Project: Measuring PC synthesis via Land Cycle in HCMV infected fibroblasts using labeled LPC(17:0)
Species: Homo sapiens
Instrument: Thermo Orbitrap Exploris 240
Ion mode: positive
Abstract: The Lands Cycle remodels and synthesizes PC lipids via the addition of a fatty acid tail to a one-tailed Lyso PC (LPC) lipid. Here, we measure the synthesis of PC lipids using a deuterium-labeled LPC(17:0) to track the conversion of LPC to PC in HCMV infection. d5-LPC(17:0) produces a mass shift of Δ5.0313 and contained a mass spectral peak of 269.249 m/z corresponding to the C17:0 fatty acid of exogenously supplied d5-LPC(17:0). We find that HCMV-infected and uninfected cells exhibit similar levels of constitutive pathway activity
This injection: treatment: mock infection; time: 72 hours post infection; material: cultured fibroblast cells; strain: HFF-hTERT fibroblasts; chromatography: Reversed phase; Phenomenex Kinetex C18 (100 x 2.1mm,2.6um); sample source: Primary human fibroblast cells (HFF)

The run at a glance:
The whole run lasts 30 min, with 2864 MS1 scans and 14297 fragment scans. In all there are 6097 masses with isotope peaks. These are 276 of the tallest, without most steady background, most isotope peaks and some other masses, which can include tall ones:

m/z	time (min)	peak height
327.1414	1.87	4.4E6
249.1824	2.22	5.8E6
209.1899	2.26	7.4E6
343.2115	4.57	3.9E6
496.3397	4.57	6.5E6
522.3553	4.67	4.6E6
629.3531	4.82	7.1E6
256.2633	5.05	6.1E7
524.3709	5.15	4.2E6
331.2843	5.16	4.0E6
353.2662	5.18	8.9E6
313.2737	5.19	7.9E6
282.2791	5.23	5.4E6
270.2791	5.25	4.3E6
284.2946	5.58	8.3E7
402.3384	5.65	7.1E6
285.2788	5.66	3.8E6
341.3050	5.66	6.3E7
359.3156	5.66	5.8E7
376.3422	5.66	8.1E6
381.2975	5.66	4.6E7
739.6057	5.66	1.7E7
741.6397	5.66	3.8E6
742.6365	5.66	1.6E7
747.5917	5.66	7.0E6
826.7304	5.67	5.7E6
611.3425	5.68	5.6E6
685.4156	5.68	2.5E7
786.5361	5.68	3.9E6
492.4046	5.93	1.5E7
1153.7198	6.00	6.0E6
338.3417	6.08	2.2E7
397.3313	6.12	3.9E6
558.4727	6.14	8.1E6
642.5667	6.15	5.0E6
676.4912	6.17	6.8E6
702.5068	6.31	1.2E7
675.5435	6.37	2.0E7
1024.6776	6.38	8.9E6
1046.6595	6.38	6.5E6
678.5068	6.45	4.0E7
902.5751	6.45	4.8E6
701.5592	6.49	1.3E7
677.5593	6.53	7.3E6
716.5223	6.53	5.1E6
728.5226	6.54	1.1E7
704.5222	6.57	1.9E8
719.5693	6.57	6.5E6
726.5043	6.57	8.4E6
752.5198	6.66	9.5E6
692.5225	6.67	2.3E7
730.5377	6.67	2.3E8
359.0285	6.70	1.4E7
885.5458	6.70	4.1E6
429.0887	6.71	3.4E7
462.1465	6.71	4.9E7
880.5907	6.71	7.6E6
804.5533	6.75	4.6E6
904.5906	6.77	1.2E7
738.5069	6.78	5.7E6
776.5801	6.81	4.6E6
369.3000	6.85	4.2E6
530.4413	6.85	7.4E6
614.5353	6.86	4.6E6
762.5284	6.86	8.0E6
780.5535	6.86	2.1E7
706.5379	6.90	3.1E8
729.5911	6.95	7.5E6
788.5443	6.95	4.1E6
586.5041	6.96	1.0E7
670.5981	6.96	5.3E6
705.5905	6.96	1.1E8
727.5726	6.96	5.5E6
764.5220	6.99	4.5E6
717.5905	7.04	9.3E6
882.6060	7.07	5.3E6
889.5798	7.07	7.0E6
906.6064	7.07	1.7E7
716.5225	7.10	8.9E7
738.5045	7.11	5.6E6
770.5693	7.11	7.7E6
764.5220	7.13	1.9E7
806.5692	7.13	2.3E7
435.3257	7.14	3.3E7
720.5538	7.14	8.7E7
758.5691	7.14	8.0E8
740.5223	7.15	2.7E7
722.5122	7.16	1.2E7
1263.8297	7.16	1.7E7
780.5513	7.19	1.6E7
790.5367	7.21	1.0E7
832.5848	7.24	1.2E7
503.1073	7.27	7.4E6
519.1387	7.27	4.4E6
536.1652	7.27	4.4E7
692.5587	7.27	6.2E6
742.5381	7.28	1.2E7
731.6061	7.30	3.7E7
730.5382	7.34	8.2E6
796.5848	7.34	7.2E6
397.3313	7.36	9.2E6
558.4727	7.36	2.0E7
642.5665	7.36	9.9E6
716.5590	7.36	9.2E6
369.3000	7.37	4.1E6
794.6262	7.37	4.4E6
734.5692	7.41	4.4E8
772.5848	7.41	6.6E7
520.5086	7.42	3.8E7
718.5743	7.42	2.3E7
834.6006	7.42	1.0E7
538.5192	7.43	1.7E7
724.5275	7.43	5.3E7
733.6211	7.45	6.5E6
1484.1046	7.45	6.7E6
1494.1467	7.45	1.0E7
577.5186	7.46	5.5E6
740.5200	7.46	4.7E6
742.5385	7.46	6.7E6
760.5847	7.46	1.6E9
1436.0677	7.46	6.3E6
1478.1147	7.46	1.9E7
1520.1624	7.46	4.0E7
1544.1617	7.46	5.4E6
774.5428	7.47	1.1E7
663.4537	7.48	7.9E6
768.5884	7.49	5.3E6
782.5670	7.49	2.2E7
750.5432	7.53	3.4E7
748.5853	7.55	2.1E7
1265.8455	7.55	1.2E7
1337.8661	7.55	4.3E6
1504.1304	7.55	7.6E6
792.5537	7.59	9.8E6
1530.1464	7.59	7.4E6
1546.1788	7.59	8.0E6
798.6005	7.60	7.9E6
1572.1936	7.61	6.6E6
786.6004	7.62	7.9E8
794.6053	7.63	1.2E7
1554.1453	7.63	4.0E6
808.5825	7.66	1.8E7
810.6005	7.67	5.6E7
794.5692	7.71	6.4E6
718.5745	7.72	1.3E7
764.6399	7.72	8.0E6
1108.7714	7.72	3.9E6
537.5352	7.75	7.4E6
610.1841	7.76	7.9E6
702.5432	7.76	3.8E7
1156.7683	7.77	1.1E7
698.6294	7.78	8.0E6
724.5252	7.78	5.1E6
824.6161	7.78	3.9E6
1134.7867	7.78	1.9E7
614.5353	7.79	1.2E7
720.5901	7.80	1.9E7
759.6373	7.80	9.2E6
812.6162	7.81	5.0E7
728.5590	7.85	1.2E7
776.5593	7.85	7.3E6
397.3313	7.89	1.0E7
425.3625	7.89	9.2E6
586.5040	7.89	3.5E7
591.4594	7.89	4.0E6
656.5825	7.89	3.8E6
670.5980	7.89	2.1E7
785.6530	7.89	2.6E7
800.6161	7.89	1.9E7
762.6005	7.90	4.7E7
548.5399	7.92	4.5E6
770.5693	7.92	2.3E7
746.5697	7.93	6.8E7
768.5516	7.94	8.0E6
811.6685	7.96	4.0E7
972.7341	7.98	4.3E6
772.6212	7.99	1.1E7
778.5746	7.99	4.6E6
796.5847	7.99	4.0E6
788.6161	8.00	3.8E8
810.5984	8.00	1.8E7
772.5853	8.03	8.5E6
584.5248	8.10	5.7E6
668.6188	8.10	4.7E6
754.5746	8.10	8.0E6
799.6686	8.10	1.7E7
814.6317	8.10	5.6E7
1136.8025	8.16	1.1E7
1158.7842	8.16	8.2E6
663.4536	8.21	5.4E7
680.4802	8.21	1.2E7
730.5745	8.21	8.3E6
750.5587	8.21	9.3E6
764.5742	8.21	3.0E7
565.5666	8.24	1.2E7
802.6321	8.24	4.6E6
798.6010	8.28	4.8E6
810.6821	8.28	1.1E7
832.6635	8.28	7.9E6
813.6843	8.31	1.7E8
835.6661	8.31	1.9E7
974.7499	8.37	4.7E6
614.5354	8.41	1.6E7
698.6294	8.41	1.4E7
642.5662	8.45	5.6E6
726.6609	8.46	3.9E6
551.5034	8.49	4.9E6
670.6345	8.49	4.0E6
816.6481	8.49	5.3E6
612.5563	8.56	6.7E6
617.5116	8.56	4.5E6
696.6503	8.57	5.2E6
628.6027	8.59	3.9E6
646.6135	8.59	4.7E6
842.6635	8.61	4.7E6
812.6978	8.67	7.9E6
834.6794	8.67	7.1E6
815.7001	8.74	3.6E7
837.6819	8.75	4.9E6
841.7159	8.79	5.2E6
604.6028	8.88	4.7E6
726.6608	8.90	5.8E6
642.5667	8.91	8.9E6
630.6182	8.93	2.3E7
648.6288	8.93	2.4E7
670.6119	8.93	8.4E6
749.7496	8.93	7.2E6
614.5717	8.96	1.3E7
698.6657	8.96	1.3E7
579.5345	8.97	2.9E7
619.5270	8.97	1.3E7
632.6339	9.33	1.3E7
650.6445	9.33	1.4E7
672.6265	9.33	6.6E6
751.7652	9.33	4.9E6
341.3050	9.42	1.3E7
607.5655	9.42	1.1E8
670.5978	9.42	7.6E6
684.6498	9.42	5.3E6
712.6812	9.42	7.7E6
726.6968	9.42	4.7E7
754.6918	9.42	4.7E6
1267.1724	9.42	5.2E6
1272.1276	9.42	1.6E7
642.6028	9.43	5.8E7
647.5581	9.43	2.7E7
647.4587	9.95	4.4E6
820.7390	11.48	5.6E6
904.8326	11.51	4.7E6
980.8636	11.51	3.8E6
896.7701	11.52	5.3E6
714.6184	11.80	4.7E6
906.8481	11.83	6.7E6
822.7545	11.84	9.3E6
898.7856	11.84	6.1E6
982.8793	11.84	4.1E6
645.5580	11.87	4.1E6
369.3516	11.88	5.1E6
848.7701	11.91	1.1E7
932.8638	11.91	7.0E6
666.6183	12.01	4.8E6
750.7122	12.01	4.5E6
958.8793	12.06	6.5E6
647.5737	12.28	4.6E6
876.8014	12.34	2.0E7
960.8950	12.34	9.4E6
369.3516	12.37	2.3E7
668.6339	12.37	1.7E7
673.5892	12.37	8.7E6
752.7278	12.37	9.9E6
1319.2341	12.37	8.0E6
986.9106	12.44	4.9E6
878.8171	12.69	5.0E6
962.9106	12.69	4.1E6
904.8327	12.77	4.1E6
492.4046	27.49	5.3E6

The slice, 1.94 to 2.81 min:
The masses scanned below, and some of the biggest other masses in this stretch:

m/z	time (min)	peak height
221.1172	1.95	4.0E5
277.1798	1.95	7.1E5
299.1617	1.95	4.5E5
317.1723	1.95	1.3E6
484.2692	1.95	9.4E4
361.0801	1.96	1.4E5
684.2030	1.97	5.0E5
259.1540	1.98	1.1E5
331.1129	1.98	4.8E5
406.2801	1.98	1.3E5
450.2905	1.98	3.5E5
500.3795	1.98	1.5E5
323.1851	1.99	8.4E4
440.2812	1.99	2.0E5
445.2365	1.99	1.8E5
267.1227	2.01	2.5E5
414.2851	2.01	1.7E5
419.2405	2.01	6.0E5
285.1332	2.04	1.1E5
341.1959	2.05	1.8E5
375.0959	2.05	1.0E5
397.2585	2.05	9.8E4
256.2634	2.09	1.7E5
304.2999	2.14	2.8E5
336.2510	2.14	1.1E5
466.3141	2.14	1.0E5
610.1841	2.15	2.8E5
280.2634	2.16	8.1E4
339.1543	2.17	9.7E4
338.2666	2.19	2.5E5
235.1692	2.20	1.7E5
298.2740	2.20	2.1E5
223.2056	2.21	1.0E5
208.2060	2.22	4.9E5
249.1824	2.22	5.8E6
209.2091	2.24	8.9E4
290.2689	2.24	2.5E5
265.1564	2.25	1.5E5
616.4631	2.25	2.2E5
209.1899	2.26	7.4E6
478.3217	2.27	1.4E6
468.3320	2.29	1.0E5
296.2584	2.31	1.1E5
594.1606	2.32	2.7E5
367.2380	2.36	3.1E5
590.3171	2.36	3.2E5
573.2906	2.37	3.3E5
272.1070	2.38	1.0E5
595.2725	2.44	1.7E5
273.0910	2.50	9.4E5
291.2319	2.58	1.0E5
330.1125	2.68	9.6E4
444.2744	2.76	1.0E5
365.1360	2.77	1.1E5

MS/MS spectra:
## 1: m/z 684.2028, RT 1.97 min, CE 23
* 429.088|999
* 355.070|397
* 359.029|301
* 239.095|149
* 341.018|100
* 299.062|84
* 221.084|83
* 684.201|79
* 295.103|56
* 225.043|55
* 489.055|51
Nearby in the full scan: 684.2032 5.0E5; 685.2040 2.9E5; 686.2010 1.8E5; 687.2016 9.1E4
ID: Reads as siloxane background ion. Confidence 0.95.

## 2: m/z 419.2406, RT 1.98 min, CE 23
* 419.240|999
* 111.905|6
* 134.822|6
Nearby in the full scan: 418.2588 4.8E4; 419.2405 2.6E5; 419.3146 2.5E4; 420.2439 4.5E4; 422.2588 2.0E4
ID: Ion formula probably C22H36NaO6+. This ion alone may not settle the call.

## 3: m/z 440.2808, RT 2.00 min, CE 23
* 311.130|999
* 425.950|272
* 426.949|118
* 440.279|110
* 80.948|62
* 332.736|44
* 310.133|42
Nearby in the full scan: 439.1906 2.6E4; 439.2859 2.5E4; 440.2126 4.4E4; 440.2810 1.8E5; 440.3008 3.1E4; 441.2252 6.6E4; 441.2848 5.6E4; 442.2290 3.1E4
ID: Unassigned.

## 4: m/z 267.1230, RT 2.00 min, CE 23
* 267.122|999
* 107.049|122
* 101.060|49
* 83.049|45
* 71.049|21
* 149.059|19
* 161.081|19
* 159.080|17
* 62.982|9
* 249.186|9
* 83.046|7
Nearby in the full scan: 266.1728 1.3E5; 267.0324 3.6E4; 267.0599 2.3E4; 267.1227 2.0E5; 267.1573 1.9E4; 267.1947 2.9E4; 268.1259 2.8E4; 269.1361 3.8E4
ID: Composition C14H19O5+; not identified further. Confidence 0.99.
Peak formulas, by exact mass:
  267.122: precursor
  161.081: C7H13O4+ (C7H6O lost)
  159.080: C11H11O+ (C3H8O4 lost)
  149.059: C9H9O2+ (C5H10O3 lost)
  107.049: C7H7O+ (C7H12O4 lost)
  101.060: C5H9O2+ (C9H10O3 lost)
  83.049: C5H7O+ (C9H12O4 lost)
  71.049: C4H7O+ (C10H12O4 lost)

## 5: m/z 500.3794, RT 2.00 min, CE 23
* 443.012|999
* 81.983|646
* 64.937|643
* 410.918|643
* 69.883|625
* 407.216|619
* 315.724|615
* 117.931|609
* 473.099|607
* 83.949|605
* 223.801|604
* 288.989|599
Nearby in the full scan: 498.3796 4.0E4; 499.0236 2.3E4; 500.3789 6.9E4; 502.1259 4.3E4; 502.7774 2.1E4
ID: Ion formula probably C24H54NO9+. This scan alone may not settle the call. Some main peaks are unassigned, so the spectrum may be mixed.

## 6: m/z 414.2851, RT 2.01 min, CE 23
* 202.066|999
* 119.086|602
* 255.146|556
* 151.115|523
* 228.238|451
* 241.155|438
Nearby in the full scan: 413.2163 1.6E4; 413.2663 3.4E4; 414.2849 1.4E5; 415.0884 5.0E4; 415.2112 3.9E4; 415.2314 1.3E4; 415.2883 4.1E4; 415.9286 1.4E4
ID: Comes out with scan 2, and together they fit one molecule, C22H36O6, as [M+Na]+ there and [M+NH4]+ here. That would make the ion C22H40NO6+.

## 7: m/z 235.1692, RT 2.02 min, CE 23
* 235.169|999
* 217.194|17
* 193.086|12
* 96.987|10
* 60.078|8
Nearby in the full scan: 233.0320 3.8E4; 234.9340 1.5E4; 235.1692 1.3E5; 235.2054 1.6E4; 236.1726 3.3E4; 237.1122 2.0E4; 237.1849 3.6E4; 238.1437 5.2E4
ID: Composition C15H23O2+; not identified further. This scan alone may not settle the call.

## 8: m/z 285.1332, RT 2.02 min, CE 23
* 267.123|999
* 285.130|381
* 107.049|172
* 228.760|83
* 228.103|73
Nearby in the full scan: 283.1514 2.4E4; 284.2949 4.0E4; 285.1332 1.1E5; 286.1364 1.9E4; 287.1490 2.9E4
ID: Ion formula probably C14H21O6+. Confidence 0.89.
Peak formulas, by exact mass:
  285.130: precursor
  267.123: C14H19O5+ (H2O lost)
  107.049: C7H7O+ (C7H14O5 lost)

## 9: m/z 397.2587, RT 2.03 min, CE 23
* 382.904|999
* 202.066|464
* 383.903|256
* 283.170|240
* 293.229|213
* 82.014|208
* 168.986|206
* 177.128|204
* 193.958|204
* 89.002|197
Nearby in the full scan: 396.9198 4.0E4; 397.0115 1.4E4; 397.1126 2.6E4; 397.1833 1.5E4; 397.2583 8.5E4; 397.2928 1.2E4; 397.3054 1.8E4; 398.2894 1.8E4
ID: Elutes with scan 2, and together they fit one molecule, C22H36O6, as [M+Na]+ there and [M+H]+ here. So this ion is probably C22H37O6+.

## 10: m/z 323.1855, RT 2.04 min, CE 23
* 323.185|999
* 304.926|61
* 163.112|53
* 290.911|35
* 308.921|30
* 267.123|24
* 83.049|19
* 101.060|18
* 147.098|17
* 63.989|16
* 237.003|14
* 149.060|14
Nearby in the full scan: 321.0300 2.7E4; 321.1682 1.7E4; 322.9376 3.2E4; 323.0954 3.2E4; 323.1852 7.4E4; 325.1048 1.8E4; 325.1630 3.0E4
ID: Ion formula probably C18H27O5+. This scan alone may not settle the call.

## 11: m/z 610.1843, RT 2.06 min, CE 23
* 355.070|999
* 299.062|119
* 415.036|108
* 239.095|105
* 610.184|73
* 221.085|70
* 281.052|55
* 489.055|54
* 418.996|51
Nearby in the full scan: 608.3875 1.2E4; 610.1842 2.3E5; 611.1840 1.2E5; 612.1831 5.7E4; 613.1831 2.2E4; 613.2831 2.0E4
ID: Reads as siloxane background ion. Confidence 0.95.

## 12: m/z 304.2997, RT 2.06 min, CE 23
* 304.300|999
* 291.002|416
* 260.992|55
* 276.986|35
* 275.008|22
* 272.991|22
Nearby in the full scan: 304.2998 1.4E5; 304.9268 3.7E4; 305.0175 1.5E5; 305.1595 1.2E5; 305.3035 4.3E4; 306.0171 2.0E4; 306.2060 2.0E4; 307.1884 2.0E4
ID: Ion formula probably C21H38N+.

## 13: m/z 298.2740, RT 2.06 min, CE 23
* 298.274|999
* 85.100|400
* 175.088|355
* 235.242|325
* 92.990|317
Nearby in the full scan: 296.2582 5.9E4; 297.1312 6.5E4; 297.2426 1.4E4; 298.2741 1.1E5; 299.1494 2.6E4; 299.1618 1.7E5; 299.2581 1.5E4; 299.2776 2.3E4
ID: Composition C18H36NO2+; not identified further. This scan alone may not settle the call. Confidence 0.97.
Peak formulas, by exact mass:
  298.274: precursor
  235.242: C17H31+ (CH5NO2 lost)
  85.100: C6H13+
Ranked candidates:
  5% Chaulmoogric Acid, O=C(O)CCCCCCCCCCCCC1C=CCC1 as [M+NH4]+
  5% 6-[(Z)-tridec-4-enyl]oxan-2-one, CCCCCCCCC=CCCCC1CCCC(=O)O1 as [M+NH4]+
  3% 12-oxooctadecanamide, CCCCCCC(=O)CCCCCCCCCCC(N)=O as [M+H]+
  87% none of these

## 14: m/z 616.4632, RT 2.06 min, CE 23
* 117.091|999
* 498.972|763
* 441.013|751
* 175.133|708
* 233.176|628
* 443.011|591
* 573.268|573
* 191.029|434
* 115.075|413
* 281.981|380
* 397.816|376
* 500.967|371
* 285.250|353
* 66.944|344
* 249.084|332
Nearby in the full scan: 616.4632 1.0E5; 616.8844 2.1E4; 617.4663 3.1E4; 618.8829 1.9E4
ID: Composition C30H66NO11+; not identified further. This scan alone may not settle the call. Some main peaks are unassigned, so the spectrum may be mixed.

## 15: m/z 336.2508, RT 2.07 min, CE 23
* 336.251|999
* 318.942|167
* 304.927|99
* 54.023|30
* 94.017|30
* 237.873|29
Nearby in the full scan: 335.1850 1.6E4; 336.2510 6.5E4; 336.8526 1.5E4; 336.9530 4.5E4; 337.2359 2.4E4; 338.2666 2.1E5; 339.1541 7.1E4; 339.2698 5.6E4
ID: Composition C18H35NNaO3+; not identified further. This ion alone may not settle the call.

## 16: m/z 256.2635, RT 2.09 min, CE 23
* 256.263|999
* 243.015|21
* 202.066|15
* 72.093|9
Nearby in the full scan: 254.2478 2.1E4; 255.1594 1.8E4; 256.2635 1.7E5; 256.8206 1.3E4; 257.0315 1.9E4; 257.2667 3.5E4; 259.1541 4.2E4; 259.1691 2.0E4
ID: Ion formula probably C16H34NO+. This scan alone may not settle the call.

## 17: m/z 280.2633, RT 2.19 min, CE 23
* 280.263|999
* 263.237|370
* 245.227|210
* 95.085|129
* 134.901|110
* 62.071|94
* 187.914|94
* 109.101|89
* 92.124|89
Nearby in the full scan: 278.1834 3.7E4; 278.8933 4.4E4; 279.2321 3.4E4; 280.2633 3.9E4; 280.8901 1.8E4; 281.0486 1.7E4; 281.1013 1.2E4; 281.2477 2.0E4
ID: Composition C18H34NO+; not identified further.

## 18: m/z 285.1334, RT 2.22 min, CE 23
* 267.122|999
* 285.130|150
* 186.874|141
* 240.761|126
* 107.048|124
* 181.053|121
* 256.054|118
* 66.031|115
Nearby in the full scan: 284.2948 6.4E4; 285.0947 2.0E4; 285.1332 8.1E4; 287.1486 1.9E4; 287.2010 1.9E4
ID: Likely formula C14H20O6 ([M+H]+, ion C14H21O6+). This scan alone may not settle the call. Confidence 0.92.
Peak formulas, by exact mass:
  267.122: C14H19O5+ (H2O lost)
  107.048: C7H7O+ (C7H14O5 lost)
Ranked candidates for C14H20O6 [M+H]+:
  19% O=C(CCc1ccc(O)cc1)OCC(CO)(CO)CO (in silico)
  81% none of these

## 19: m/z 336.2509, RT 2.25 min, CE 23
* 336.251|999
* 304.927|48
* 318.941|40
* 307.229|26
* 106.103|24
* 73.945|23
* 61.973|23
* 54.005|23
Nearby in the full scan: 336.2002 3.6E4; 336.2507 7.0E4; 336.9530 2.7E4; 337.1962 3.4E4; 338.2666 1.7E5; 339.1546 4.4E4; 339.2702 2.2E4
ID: Ion formula probably C18H35NNaO3+. This ion alone may not settle the call.

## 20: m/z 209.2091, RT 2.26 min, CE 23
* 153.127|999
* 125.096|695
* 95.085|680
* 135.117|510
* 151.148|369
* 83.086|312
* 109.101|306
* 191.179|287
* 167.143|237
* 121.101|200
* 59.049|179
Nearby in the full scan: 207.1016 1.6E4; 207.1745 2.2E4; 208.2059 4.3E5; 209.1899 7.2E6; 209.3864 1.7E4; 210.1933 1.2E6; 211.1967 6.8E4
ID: Ion formula probably C14H26N+. What was isolated is the M+1 isotope of that ion. Confidence 0.83. The spectrum may be mixed.

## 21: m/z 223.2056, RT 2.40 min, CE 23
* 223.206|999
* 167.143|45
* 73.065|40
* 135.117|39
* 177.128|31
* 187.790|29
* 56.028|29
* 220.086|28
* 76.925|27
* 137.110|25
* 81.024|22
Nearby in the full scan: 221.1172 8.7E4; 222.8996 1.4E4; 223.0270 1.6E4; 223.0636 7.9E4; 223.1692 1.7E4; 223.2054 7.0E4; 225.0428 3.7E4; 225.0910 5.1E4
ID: Ion formula probably C15H27O+. The spectrum may be mixed.

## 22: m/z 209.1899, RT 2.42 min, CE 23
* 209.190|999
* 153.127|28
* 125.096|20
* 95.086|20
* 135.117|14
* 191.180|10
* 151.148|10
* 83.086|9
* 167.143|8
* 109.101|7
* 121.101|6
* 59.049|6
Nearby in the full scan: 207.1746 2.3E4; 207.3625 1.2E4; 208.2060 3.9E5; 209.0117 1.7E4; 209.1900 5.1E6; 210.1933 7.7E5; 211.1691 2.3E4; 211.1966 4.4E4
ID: Composition C14H25O+; not identified further. Confidence 1.00.
Peak formulas, by exact mass:
  209.190: precursor
  191.180: C14H23+ (H2O lost)
  167.143: C11H19O+ (C3H6 lost)
  153.127: C10H17O+ (C4H8 lost)
  151.148: C11H19+ (C3H6O lost)
  135.117: C10H15+ (C4H10O lost)
  125.096: C8H13O+ (C6H12 lost)
  121.101: C9H13+ (C5H12O lost)
  109.101: C8H13+ (C6H12O lost)
  95.086: C7H11+ (C7H14O lost)
  83.086: C6H11+ (C8H14O lost)
  59.049: C3H7O+ (C11H18 lost)

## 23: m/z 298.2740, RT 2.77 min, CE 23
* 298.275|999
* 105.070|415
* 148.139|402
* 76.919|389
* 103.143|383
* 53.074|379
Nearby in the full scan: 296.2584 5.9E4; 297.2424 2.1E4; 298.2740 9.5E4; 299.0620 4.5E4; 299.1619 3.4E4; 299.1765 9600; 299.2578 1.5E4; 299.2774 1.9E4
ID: Composition C18H36NO2+; not identified further.

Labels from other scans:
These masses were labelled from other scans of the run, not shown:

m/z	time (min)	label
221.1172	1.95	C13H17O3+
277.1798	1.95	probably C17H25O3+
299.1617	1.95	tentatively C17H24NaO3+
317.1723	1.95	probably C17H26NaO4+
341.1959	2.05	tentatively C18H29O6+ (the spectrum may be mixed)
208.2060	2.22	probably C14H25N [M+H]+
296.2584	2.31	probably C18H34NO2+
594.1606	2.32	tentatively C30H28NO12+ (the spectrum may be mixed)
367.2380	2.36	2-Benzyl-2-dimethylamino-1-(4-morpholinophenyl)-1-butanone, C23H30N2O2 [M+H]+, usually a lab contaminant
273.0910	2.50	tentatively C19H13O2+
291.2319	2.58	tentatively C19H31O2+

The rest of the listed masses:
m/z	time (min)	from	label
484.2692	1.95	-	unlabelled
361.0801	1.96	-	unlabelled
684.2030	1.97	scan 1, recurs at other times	probably a siloxane background ion (perhaps background, or a peak's tail)
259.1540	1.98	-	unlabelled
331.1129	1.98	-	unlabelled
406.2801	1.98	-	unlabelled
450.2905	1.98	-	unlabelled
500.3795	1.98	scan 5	tentatively C24H54NO9+ (the spectrum may be mixed)
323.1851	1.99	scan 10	tentatively C18H27O5+
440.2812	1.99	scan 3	unlabelled
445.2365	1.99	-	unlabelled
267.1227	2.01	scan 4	C14H19O5+
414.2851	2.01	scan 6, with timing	probably [M+NH4]+ of the molecule that gives 419.2405 (tentatively C22H36O6)
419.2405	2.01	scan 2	tentatively C22H36NaO6+, which with 397.2585 and 414.2851 fits [M+Na]+ of C22H36O6
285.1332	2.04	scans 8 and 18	probably C14H20O6 [M+H]+
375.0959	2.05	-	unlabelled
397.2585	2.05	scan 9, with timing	probably [M+H]+ of the molecule that gives 419.2405 (tentatively C22H36O6)
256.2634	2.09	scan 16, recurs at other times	tentatively C16H34NO+ (perhaps background, or a peak's tail)
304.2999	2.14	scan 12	tentatively C21H38N+
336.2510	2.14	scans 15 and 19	probably C18H35NNaO3+
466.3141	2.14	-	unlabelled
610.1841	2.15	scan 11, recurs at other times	probably a siloxane background ion (perhaps background, or a peak's tail)
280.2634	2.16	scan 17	probably C18H34NO+
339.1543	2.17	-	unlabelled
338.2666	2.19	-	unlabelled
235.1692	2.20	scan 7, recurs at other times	probably C15H23O2+ (perhaps background, or a peak's tail)
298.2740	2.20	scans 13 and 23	probably C18H36NO2+
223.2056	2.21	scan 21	tentatively C15H27O+ (the spectrum may be mixed)
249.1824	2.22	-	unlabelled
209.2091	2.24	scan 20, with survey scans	probably an isotope peak of 208.2060
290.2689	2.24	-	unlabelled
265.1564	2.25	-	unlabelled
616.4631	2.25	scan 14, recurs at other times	probably C30H66NO11+ (the spectrum may be mixed) (perhaps background, or a peak's tail)
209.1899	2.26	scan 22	C14H25O+
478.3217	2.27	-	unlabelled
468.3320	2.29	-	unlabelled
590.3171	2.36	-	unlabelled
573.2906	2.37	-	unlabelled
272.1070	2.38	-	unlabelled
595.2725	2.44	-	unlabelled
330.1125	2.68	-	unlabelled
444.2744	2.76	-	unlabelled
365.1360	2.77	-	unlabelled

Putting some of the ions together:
- At 2.01 min, 3 masses probably come from one molecule, C22H36O6: 419.2405 [M+Na]+, 397.2585 [M+H]+ and 414.2851 [M+NH4]+.